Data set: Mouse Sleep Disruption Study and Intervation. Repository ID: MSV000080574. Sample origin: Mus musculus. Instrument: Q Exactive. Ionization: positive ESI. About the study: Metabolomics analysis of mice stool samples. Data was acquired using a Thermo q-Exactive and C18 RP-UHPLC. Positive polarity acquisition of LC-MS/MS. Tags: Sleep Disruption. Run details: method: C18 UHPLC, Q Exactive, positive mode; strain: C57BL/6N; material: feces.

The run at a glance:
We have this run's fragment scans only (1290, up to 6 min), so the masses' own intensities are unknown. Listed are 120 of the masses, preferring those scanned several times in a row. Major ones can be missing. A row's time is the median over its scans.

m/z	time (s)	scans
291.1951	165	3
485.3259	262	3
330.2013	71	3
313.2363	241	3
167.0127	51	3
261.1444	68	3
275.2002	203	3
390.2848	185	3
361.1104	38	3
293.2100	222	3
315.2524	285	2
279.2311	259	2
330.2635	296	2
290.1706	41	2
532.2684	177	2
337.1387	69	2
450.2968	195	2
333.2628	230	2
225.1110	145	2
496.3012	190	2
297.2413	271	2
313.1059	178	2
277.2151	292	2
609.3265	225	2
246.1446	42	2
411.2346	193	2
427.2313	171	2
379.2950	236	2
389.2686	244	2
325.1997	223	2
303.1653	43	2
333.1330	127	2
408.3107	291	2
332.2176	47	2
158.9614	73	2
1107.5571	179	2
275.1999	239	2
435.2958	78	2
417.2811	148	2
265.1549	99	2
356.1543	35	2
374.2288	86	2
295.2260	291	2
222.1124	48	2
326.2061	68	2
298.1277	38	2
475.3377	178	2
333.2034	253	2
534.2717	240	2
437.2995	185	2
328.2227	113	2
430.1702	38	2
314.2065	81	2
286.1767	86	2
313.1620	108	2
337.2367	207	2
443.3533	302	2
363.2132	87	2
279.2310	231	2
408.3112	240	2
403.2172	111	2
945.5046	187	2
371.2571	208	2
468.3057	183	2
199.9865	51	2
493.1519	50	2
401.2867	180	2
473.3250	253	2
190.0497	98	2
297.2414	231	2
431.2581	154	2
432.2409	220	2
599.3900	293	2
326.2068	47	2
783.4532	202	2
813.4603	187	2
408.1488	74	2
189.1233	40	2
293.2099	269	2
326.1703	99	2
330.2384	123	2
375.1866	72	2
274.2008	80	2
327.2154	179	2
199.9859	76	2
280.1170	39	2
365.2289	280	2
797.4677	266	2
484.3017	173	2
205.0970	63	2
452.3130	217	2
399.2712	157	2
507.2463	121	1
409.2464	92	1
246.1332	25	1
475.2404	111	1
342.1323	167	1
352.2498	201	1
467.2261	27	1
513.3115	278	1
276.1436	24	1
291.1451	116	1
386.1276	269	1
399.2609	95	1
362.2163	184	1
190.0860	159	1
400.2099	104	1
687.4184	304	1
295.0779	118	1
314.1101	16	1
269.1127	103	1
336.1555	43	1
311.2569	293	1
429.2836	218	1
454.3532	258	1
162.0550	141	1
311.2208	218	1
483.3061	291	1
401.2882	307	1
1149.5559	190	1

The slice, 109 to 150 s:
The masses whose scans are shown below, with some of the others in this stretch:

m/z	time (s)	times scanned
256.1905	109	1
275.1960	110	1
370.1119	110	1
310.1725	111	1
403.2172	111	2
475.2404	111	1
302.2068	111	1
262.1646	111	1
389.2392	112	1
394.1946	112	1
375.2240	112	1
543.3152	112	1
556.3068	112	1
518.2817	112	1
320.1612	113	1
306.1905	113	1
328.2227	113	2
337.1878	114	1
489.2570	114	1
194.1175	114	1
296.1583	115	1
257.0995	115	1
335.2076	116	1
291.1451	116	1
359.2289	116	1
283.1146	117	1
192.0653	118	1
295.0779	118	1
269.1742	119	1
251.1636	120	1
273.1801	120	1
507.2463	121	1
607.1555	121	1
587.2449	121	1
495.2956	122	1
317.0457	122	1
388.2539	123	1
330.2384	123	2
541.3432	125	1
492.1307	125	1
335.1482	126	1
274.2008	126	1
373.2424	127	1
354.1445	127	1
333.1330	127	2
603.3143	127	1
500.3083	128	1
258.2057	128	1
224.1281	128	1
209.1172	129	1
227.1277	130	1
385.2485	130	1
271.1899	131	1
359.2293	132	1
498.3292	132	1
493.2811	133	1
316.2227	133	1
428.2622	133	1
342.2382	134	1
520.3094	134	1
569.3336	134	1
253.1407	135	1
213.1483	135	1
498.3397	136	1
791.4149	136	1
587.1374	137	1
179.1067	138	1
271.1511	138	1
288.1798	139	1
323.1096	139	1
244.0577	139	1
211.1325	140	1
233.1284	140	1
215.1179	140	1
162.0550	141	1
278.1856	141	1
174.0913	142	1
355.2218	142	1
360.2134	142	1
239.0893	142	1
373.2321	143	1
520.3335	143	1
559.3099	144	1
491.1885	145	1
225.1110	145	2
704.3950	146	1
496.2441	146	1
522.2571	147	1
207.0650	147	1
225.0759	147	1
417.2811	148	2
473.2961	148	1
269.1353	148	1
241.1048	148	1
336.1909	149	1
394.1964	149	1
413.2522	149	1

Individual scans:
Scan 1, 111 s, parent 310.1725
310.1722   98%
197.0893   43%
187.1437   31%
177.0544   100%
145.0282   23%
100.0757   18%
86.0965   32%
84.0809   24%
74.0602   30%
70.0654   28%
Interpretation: Ion formula probably C13H25N3NaO4+.
Peak formulas, by exact mass: 70.0654: C4H8N+; 74.0602: C3H8NO+; 84.0809: C5H10N+; 86.0965: C5H12N+; 100.0757: C5H10NO+; 145.0282: C9H5O2+; 187.1437: C9H19N2O2+; 197.0893: C7H14N2NaO3+; 310.1722: C13H25N3NaO4+ (precursor)

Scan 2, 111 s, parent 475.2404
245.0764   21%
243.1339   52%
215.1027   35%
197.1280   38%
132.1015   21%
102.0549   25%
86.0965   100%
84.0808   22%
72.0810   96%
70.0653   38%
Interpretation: Likely formula C20H34N4O9 ([M+H]+, ion C20H35N4O9+). Likely class: Polypeptides.
Peak formulas, by exact mass: 70.0653: C4H8N+; 72.0810: C4H10N+; 84.0808: C5H10N+; 86.0965: C5H12N+; 102.0549: C4H8NO2+; 132.1015: C6H14NO2+; 197.1280: C10H17N2O2+; 215.1027: C9H15N2O4+; 243.1339: C11H19N2O4+; 245.0764: C9H13N2O6+

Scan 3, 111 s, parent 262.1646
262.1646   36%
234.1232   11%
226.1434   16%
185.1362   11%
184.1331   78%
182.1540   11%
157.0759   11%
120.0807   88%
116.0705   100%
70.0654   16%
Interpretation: Likely formula C12H23NO5 ([M+H]+, ion C12H24NO5+).
Peak formulas, by exact mass: 70.0654: C4H8N+; 116.0705: C5H10NO2+; 120.0807: C8H10N+; 182.1540: C11H20NO+; 184.1331: C10H18NO2+; 226.1434: C12H20NO3+; 262.1646: C12H24NO5+ (precursor)

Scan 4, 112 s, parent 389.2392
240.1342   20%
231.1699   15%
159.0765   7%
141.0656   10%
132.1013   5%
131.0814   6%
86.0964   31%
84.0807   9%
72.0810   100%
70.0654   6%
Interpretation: Likely formula C17H32N4O6 ([M+H]+, ion C17H33N4O6+).
Peak formulas, by exact mass: 70.0654: C4H8N+; 72.0810: C4H10N+; 84.0807: C5H10N+; 86.0964: C5H12N+; 131.0814: C5H11N2O2+; 132.1013: C6H14NO2+; 141.0656: C6H9N2O2+; 159.0765: C6H11N2O3+; 231.1699: C11H23N2O3+; 240.1342: C11H18N3O3+

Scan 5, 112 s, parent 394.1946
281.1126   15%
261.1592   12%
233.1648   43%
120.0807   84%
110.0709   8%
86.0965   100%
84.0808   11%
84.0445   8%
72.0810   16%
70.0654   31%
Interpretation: Tentatively Ile-Phe-Asp, CCC(C)C(N)C(=O)NC(Cc1ccccc1)C(=O)NC(CC(=O)O)C(=O)O or a related isomer (C19H27N3O6, [M+H]+). Likely class: Carboxylic acids and derivatives.
Peak formulas, by exact mass: 70.0654: C4H8N+; 72.0810: C4H10N+; 84.0445: C4H6NO+; 84.0808: C5H10N+; 86.0965: C5H12N+; 110.0709: C5H8N3+; 120.0807: C8H10N+; 233.1648: C14H21N2O+; 261.1592: C15H21N2O2+; 281.1126: C13H17N2O5+

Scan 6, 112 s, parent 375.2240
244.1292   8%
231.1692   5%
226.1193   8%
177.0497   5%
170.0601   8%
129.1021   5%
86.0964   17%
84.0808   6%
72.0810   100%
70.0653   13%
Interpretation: Likely formula C16H30N4O6 ([M+H]+, ion C16H31N4O6+).
Peak formulas, by exact mass: 70.0653: C4H8N+; 72.0810: C4H10N+; 84.0808: C5H10N+; 86.0964: C5H12N+; 129.1021: C6H13N2O+; 170.0601: C11H8NO+; 177.0497: C5H9N2O5+; 226.1193: C10H16N3O3+; 231.1692: C11H23N2O3+; 244.1292: C10H18N3O4+

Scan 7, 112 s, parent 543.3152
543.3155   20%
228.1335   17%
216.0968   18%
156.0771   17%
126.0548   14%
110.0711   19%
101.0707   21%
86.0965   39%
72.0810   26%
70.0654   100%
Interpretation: Likely formula C24H42N6O8 ([M+H]+, ion C24H43N6O8+). Likely class: Polypeptides.
Peak formulas, by exact mass: 70.0654: C4H8N+; 72.0810: C4H10N+; 86.0965: C5H12N+; 101.0707: C4H9N2O+; 110.0711: C5H8N3+; 126.0548: C6H8NO2+; 156.0771: C6H10N3O2+; 216.0968: C8H14N3O4+; 228.1335: C10H18N3O3+; 543.3155: C24H43N6O8+ (precursor)

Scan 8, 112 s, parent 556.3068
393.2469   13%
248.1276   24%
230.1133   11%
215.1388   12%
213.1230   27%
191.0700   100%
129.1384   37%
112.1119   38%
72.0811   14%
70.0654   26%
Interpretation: Likely formula C24H41N7O8 ([M+H]+, ion C24H42N7O8+). A better scan would help confirm this.
Peak formulas, by exact mass: 70.0654: C4H8N+; 72.0811: C4H10N+; 112.1119: C7H14N+; 129.1384: C7H17N2+; 191.0700: C11H11O3+; 213.1230: C10H17N2O3+; 215.1388: C10H19N2O3+; 248.1276: C14H18NO3+

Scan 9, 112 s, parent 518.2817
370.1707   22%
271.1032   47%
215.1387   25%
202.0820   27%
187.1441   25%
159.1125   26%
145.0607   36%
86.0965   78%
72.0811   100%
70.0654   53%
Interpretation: Likely formula C22H39N5O9 ([M+H]+, ion C22H40N5O9+). A better scan would help confirm this.
Peak formulas, by exact mass: 70.0654: C4H8N+; 72.0811: C4H10N+; 86.0965: C5H12N+; 145.0607: C5H9N2O3+; 159.1125: C7H15N2O2+; 187.1441: C9H19N2O2+; 202.0820: C7H12N3O4+; 215.1387: C10H19N2O3+; 370.1707: C15H24N5O6+

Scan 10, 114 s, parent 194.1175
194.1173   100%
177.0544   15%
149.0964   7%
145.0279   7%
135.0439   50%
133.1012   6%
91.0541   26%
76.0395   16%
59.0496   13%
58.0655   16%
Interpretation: The ion is C11H16NO2+.
Peak formulas, by exact mass: 58.0655: C3H8N+; 59.0496: C3H7O+; 76.0395: C2H6NO2+; 91.0541: C7H7+; 133.1012: C10H13+; 135.0439: C8H7O2+; 149.0964: C10H13O+; 194.1173: C11H16NO2+ (precursor)

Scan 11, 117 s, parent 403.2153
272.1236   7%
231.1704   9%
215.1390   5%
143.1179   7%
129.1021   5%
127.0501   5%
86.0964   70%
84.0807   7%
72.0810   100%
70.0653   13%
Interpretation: Likely formula C17H30N4O7 ([M+H]+, ion C17H31N4O7+). A better scan would help confirm this.
Peak formulas, by exact mass: 70.0653: C4H8N+; 72.0810: C4H10N+; 84.0807: C5H10N+; 86.0964: C5H12N+; 127.0501: C5H7N2O2+; 129.1021: C6H13N2O+; 143.1179: C7H15N2O+; 215.1390: C10H19N2O3+; 231.1704: C11H23N2O3+; 272.1236: C11H18N3O5+

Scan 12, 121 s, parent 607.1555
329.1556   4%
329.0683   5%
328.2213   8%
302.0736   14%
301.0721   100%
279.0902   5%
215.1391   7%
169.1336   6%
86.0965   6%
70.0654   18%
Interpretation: By mass alone: 86.0965 C5H12N+, 70.0654 C4H8N+.

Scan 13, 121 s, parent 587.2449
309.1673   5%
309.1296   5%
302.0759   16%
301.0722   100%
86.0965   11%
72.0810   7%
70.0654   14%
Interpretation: By mass alone: 86.0965 C5H12N+, 72.0810 C4H10N+, 70.0654 C4H8N+.

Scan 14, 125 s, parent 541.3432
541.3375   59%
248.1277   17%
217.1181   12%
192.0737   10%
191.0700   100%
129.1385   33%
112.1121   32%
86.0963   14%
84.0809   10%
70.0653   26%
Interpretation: By mass alone: 129.1385 C7H17N2+, 112.1121 C7H14N+, 86.0963 C5H12N+, 84.0809 C5H10N+, 70.0653 C4H8N+. Ranked ion formulas (unconfirmed): C27H49N4O5S+ 0.16.

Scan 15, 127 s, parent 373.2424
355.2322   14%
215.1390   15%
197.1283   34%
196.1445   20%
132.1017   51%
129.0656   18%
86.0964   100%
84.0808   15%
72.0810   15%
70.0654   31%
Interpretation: Ion formula probably C17H33N4O5+. This spectrum alone may not be enough to confirm it.
Peak formulas, by exact mass: 70.0654: C4H8N+; 72.0810: C4H10N+; 84.0808: C5H10N+; 86.0964: C5H12N+; 129.0656: C5H9N2O2+; 132.1017: C6H14NO2+; 196.1445: C10H18N3O+; 197.1283: C10H17N2O2+; 215.1390: C10H19N2O3+; 355.2322: C17H31N4O4+

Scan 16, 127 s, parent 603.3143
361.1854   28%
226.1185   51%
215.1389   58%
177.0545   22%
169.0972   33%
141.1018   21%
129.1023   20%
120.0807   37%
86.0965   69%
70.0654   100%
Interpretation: Ion formula probably C29H43N6O8+. This spectrum alone may not be enough to confirm it.
Peak formulas, by exact mass: 70.0654: C4H8N+; 86.0965: C5H12N+; 120.0807: C8H10N+; 129.1023: C6H13N2O+; 141.1018: C7H13N2O+; 169.0972: C8H13N2O2+; 177.0545: C10H9O3+; 215.1389: C10H19N2O3+; 226.1185: C10H16N3O3+
Candidates for C29H42N6O8 [M+H]+, with the chance of each: CC(C)C(N)C(=O)N1CCCC1C(=O)NC(Cc1ccc(O)cc1)C(=O)N1CCCC1C(=O)NC(CCC(N)=O)C(=O)O, p=0.33; not listed, p=0.67

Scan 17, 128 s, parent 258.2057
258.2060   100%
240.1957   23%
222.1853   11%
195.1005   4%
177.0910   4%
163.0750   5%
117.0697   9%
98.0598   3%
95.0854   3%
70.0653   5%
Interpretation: Likely formula C14H27NO3 ([M+H]+, ion C14H28NO3+).
Peak formulas, by exact mass: 70.0653: C4H8N+; 95.0854: C7H11+; 98.0598: C5H8NO+; 117.0697: C9H9+; 222.1853: C14H24NO+; 240.1957: C14H26NO2+; 258.2060: C14H28NO3+ (precursor)
Candidates for C14H27NO3 [M+H]+, with the chance of each: CC1NC(CCCCCCCC(=O)O)CCC1O, p=0.14; not listed, p=0.86

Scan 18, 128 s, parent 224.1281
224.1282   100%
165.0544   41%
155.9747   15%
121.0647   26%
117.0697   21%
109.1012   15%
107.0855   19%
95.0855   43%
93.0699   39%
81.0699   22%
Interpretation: The ion is C12H18NO3+.
Peak formulas, by exact mass: 81.0699: C6H9+; 93.0699: C7H9+; 95.0855: C7H11+; 107.0855: C8H11+; 109.1012: C8H13+; 117.0697: C9H9+; 121.0647: C8H9O+; 165.0544: C9H9O3+; 224.1282: C12H18NO3+ (precursor)

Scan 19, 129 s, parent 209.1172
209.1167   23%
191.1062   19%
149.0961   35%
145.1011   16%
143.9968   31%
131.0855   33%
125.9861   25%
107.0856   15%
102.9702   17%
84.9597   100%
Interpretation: The ion is C12H17O3+.

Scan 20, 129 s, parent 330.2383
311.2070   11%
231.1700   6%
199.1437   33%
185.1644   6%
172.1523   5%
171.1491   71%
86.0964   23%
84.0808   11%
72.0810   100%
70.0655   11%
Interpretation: Likely formula C16H31N3O4 ([M+H]+, ion C16H32N3O4+).
Peak formulas, by exact mass: 70.0655: C4H8N+; 72.0810: C4H10N+; 84.0808: C5H10N+; 86.0964: C5H12N+; 171.1491: C9H19N2O+; 185.1644: C10H21N2O+; 199.1437: C10H19N2O2+; 231.1700: C11H23N2O3+
Candidates for C16H31N3O4 [M+H]+, with the chance of each: Val-Val-Leu, CC(C)CC(NC(=O)C(NC(=O)C(N)C(C)C)C(C)C)C(=O)O, p=0.29; Val-Val-Ile, CCC(C)C(NC(=O)C(NC(=O)C(N)C(C)C)C(C)C)C(=O)O, p=0.18; not listed, p=0.53

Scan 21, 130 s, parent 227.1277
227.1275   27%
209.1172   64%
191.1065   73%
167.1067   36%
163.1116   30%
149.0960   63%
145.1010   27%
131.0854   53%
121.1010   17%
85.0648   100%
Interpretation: Formula C12H18O4, ion [M+H]+. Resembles 12-hydroxyjasmonic acid (O=C(O)CC1CCC(=O)C1CC=CCCO) but not peak for peak; possibly an isomer. Belongs to Lipids and lipid-like molecules / Fatty Acyls.
Peak formulas, by exact mass: 85.0648: C5H9O+; 131.0854: C10H11+; 145.1010: C11H13+; 149.0960: C10H13O+; 163.1116: C11H15O+; 167.1067: C10H15O2+; 191.1065: C12H15O2+; 209.1172: C12H17O3+; 227.1275: C12H19O4+ (precursor)

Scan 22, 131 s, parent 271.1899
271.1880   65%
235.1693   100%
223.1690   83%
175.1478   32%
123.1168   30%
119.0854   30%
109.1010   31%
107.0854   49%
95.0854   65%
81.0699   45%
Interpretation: Precursor loses 2 H2O to 235.1693. By mass alone: 123.1168 C9H15+, 109.1010 C8H13+, 107.0854 C8H11+, 95.0854 C7H11+, 81.0699 C6H9+.

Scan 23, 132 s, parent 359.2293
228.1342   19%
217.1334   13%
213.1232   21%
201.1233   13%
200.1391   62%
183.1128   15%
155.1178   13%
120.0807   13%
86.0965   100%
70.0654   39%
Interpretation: Tentatively Asn-Leu-Ile, CCC(C)C(NC(=O)C(CC(C)C)NC(=O)C(N)CC(N)=O)C(=O)O or a related isomer (C16H30N4O5, [M+H]+). Likely class: Polypeptides.
Peak formulas, by exact mass: 70.0654: C4H8N+; 86.0965: C5H12N+; 120.0807: C8H10N+; 155.1178: C8H15N2O+; 183.1128: C9H15N2O2+; 200.1391: C9H18N3O2+; 201.1233: C9H17N2O3+; 213.1232: C10H17N2O3+; 217.1334: C13H17N2O+; 228.1342: C10H18N3O3+

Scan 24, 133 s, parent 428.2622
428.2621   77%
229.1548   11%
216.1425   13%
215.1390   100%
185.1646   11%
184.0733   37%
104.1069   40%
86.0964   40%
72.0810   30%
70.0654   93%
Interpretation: By mass alone: 104.1069 C5H14NO+, 86.0964 C5H12N+, 72.0810 C4H10N+, 70.0654 C4H8N+.

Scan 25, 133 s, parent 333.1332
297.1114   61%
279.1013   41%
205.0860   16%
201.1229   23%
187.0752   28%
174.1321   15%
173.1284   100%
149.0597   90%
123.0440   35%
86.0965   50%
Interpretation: Precursor loses 2 H2O to 297.1114, 3 H2O to 279.1013, C6H10O4 to 187.0752. By mass alone: 86.0965 C5H12N+.

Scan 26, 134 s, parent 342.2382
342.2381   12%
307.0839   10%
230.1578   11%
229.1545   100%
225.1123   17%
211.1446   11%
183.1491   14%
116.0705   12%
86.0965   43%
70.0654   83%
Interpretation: Likely formula C17H31N3O4 ([M+H]+, ion C17H32N3O4+). Likely class: Carboxylic acids and derivatives.
Peak formulas, by exact mass: 70.0654: C4H8N+; 86.0965: C5H12N+; 116.0705: C5H10NO2+; 183.1491: C10H19N2O+; 211.1446: C11H19N2O2+; 225.1123: C12H17O4+; 229.1545: C11H21N2O3+; 342.2381: C17H32N3O4+ (precursor)
Candidates for C17H31N3O4 [M+H]+, with the chance of each: diprotin A, CCC(C)C(N)C(=O)N1CCCC1C(=O)NC(C(=O)O)C(C)CC, p=0.27; Leu-Pro-Ile, CCC(C)C(NC(=O)C1CCCN1C(=O)C(N)CC(C)C)C(=O)O, p=0.08; not listed, p=0.65

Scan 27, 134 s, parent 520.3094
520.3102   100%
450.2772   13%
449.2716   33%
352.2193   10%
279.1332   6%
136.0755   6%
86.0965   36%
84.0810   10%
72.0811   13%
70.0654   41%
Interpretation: Likely formula C24H43N5O6 ([M+Na]+, ion C24H43N5NaO6+). Another ion of the same compound would help confirm this.
Peak formulas, by exact mass: 70.0654: C4H8N+; 72.0811: C4H10N+; 84.0810: C5H10N+; 86.0965: C5H12N+; 136.0755: C8H10NO+; 449.2716: C21H38N4NaO5+; 520.3102: C24H43N5NaO6+ (precursor)

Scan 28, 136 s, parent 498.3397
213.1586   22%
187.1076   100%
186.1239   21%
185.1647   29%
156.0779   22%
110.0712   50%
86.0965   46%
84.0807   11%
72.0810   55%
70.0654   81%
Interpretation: By mass alone: 86.0965 C5H12N+, 84.0807 C5H10N+, 72.0810 C4H10N+, 70.0654 C4H8N+.

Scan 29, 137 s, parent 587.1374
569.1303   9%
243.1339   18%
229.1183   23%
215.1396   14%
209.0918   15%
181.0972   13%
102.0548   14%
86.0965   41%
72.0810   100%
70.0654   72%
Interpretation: By mass alone: 102.0548 C4H8NO2+, 86.0965 C5H12N+, 72.0810 C4H10N+, 70.0654 C4H8N+.

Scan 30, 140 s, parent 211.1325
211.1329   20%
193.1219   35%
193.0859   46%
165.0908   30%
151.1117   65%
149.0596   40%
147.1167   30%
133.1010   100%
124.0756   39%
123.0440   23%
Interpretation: [M+H]+ of C12H18O3, probably Jasmonic acid, CCC=CCC1C(=O)CCC1CC(=O)O.
Peak formulas, by exact mass: 123.0440: C7H7O2+; 133.1010: C10H13+; 147.1167: C11H15+; 149.0596: C9H9O2+; 151.1117: C10H15O+ (*C1CCC(=O)C1CC=CCC); 165.0908: C10H13O2+; 193.1219: C12H17O2+; 211.1329: C12H19O3+ (precursor)
Candidates for C12H18O3 [M+H]+, with the chance of each: Jasmonic acid, CCC=CCC1C(=O)CCC1CC(=O)O, p=0.78; not listed, p=0.22

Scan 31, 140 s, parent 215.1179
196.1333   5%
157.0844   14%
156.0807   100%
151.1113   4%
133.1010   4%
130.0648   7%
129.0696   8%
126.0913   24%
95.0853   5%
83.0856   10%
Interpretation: Likely formula C13H14N2O ([M+H]+, ion C13H15N2O+).
Peak formulas, by exact mass: 83.0856: C6H11+; 95.0853: C7H11+; 126.0913: C7H12NO+; 129.0696: C10H9+; 130.0648: C9H8N+; 133.1010: C10H13+; 156.0807: C11H10N+
Candidates for C13H14N2O [M+H]+, with the chance of each: CC(=O)N1CCc2[nH]c3ccccc3c2C1, p=0.08; 2-acetyl-1,2,3,4-tetrahydro-beta-carboline, CC(=O)N1CCc2c([nH]c3ccccc23)C1, p=0.06; not listed, p=0.86

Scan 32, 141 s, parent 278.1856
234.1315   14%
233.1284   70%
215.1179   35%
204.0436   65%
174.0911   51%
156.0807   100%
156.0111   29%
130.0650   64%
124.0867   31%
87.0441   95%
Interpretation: Likely formula C15H20N2O2 ([M+NH4]+, ion C15H24N3O2+). Likely class: Indoles and derivatives.
Peak formulas, by exact mass: 87.0441: C4H7O2+; 124.0867: C6H10N3+; 130.0650: C9H8N+; 174.0911: C11H12NO+; 215.1179: C13H15N2O+; 233.1284: C13H17N2O2+
Candidates for C15H20N2O2 [M+NH4]+, with the chance of each: N-[(2S)-1-hydroxy-3-(1H-indol-3-yl)propan-2-yl]butanamide, CCCC(=O)NC(CO)Cc1c[nH]c2ccccc12, p=0.26; CC(C)C(=O)NC(CO)Cc1c[nH]c2ccccc12 (in silico), p=0.03; not listed, p=0.71

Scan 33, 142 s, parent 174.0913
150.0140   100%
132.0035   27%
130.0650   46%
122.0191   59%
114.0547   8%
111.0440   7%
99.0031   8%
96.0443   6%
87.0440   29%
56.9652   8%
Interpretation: Likely formula C11H11NO ([M+H]+, ion C11H12NO+). Some main peaks are unassigned, so the spectrum may be mixed.

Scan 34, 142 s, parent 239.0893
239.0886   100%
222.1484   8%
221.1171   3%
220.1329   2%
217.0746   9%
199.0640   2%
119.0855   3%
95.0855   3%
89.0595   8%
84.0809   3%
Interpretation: By mass alone: 95.0855 C7H11+, 89.0595 C4H9O2+, 84.0809 C5H10N+.

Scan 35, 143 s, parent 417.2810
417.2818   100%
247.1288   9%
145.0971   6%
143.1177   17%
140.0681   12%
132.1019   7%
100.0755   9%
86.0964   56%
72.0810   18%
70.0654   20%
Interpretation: By mass alone: 86.0964 C5H12N+, 72.0810 C4H10N+, 70.0654 C4H8N+.

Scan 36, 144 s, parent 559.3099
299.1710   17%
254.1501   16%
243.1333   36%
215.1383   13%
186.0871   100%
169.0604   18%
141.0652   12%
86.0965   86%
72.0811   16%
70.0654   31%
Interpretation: Ion formula probably C24H43N6O9+. A better scan would help confirm this.
Peak formulas, by exact mass: 70.0654: C4H8N+; 72.0811: C4H10N+; 86.0965: C5H12N+; 141.0652: C6H9N2O2+; 169.0604: C7H9N2O3+; 186.0871: C7H12N3O3+; 215.1383: C10H19N2O3+; 243.1333: C11H19N2O4+; 254.1501: C12H20N3O3+

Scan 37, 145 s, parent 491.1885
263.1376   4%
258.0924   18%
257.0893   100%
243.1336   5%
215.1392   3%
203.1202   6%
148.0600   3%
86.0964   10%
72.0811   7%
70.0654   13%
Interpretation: Ion formula probably C24H28N4NaO6+.
Peak formulas, by exact mass: 70.0654: C4H8N+; 72.0811: C4H10N+; 86.0964: C5H12N+; 243.1336: C11H19N2O4+

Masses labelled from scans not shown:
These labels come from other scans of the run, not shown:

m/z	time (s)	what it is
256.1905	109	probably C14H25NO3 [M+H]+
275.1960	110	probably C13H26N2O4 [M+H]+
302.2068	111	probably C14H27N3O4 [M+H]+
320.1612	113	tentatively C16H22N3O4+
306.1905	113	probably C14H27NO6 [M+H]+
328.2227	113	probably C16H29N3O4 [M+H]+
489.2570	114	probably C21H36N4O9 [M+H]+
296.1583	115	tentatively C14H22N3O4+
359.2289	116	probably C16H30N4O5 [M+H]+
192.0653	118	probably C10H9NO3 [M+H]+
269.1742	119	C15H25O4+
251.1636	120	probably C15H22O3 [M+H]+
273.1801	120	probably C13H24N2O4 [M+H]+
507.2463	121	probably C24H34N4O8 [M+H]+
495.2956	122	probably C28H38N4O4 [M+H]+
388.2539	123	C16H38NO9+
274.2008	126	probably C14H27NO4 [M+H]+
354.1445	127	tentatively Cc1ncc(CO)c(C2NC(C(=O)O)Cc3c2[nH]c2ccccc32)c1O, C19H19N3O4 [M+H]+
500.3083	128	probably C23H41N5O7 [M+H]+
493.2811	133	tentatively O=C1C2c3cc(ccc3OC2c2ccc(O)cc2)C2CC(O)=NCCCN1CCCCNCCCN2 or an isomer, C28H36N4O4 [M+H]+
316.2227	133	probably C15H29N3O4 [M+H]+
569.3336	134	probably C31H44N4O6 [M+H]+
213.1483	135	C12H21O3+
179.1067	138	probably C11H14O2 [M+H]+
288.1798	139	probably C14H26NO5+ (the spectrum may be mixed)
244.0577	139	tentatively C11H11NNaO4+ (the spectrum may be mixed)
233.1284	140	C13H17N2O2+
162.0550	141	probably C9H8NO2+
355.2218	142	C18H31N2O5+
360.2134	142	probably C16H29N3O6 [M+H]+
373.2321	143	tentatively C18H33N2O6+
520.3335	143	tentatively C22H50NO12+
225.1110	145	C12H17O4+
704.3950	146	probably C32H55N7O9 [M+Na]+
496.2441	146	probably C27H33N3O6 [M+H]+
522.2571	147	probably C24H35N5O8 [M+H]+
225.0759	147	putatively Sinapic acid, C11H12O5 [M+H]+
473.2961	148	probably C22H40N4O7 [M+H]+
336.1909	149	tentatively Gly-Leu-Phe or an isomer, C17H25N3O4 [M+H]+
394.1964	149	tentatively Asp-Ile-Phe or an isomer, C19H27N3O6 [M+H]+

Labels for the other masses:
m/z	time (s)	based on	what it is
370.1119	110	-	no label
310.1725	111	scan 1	tentatively C13H25N3NaO4+
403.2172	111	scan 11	probably C17H30N4O7 [M+H]+
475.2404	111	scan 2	probably C20H34N4O9 [M+H]+
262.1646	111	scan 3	probably C12H23NO5 [M+H]+
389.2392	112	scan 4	probably C17H32N4O6 [M+H]+
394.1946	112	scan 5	tentatively Ile-Phe-Asp or an isomer, C19H27N3O6 [M+H]+
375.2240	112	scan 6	probably C16H30N4O6 [M+H]+
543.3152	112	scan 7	probably C24H42N6O8 [M+H]+
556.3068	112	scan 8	probably C24H41N7O8 [M+H]+
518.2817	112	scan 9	probably C22H39N5O9 [M+H]+
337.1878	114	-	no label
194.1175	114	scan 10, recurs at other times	C11H16NO2+ (perhaps background, or a peak's tail)
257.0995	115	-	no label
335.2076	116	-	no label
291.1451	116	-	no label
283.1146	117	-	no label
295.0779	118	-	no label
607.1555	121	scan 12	no label
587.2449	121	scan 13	no label
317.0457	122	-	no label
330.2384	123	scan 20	probably C16H31N3O4 [M+H]+
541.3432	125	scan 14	no label
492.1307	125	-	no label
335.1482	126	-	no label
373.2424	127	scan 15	tentatively C17H33N4O5+
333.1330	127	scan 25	no label
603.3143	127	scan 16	tentatively C29H43N6O8+
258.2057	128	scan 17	probably C14H27NO3 [M+H]+
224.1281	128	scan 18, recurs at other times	C12H18NO3+ (perhaps background, or a peak's tail)
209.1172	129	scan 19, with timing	probably [M+H-H2O]+ of the molecule that gives 227.1277 (tentatively 12-hydroxyjasmonic acid or an isomer)
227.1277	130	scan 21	tentatively 12-hydroxyjasmonic acid or an isomer, C12H18O4 [M+H]+
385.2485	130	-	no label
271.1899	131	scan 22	no label
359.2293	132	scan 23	tentatively Asn-Leu-Ile or an isomer, C16H30N4O5 [M+H]+
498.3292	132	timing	probably [M+H]+ of the molecule that gives 520.3094 (C24H43N5O6)
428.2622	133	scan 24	no label
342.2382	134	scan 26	probably C17H31N3O4 [M+H]+
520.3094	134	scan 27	probably C24H43N5O6 [M+Na]+
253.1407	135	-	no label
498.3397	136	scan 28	no label
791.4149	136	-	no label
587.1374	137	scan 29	no label
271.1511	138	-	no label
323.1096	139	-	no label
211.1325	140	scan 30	likely Jasmonic acid, C12H18O3 [M+H]+
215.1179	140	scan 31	probably C13H14N2O [M+H]+
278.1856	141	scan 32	probably C15H20N2O2 [M+NH4]+
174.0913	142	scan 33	probably C11H11NO [M+H]+ (the spectrum may be mixed)
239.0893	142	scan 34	no label
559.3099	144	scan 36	tentatively C24H43N6O9+
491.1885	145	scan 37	tentatively C24H28N4NaO6+
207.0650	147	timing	probably [M+H-H2O]+ of the molecule that gives 225.0759 (putatively Sinapic acid)
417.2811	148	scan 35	no label
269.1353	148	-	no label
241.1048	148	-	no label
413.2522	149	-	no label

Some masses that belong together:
- At 130 s, 2 masses probably come from one molecule, tentatively 12-hydroxyjasmonic acid or an isomer (C12H18O4): 227.1277 [M+H]+ and 209.1172 [M+H-H2O]+.
- At 134 s, 2 masses probably come from one molecule, C24H43N5O6: 520.3094 [M+Na]+ and 498.3292 [M+H]+.
- At 147 s, 2 masses probably come from one molecule, putatively Sinapic acid (C11H12O5): 225.0759 [M+H]+ and 207.0650 [M+H-H2O]+.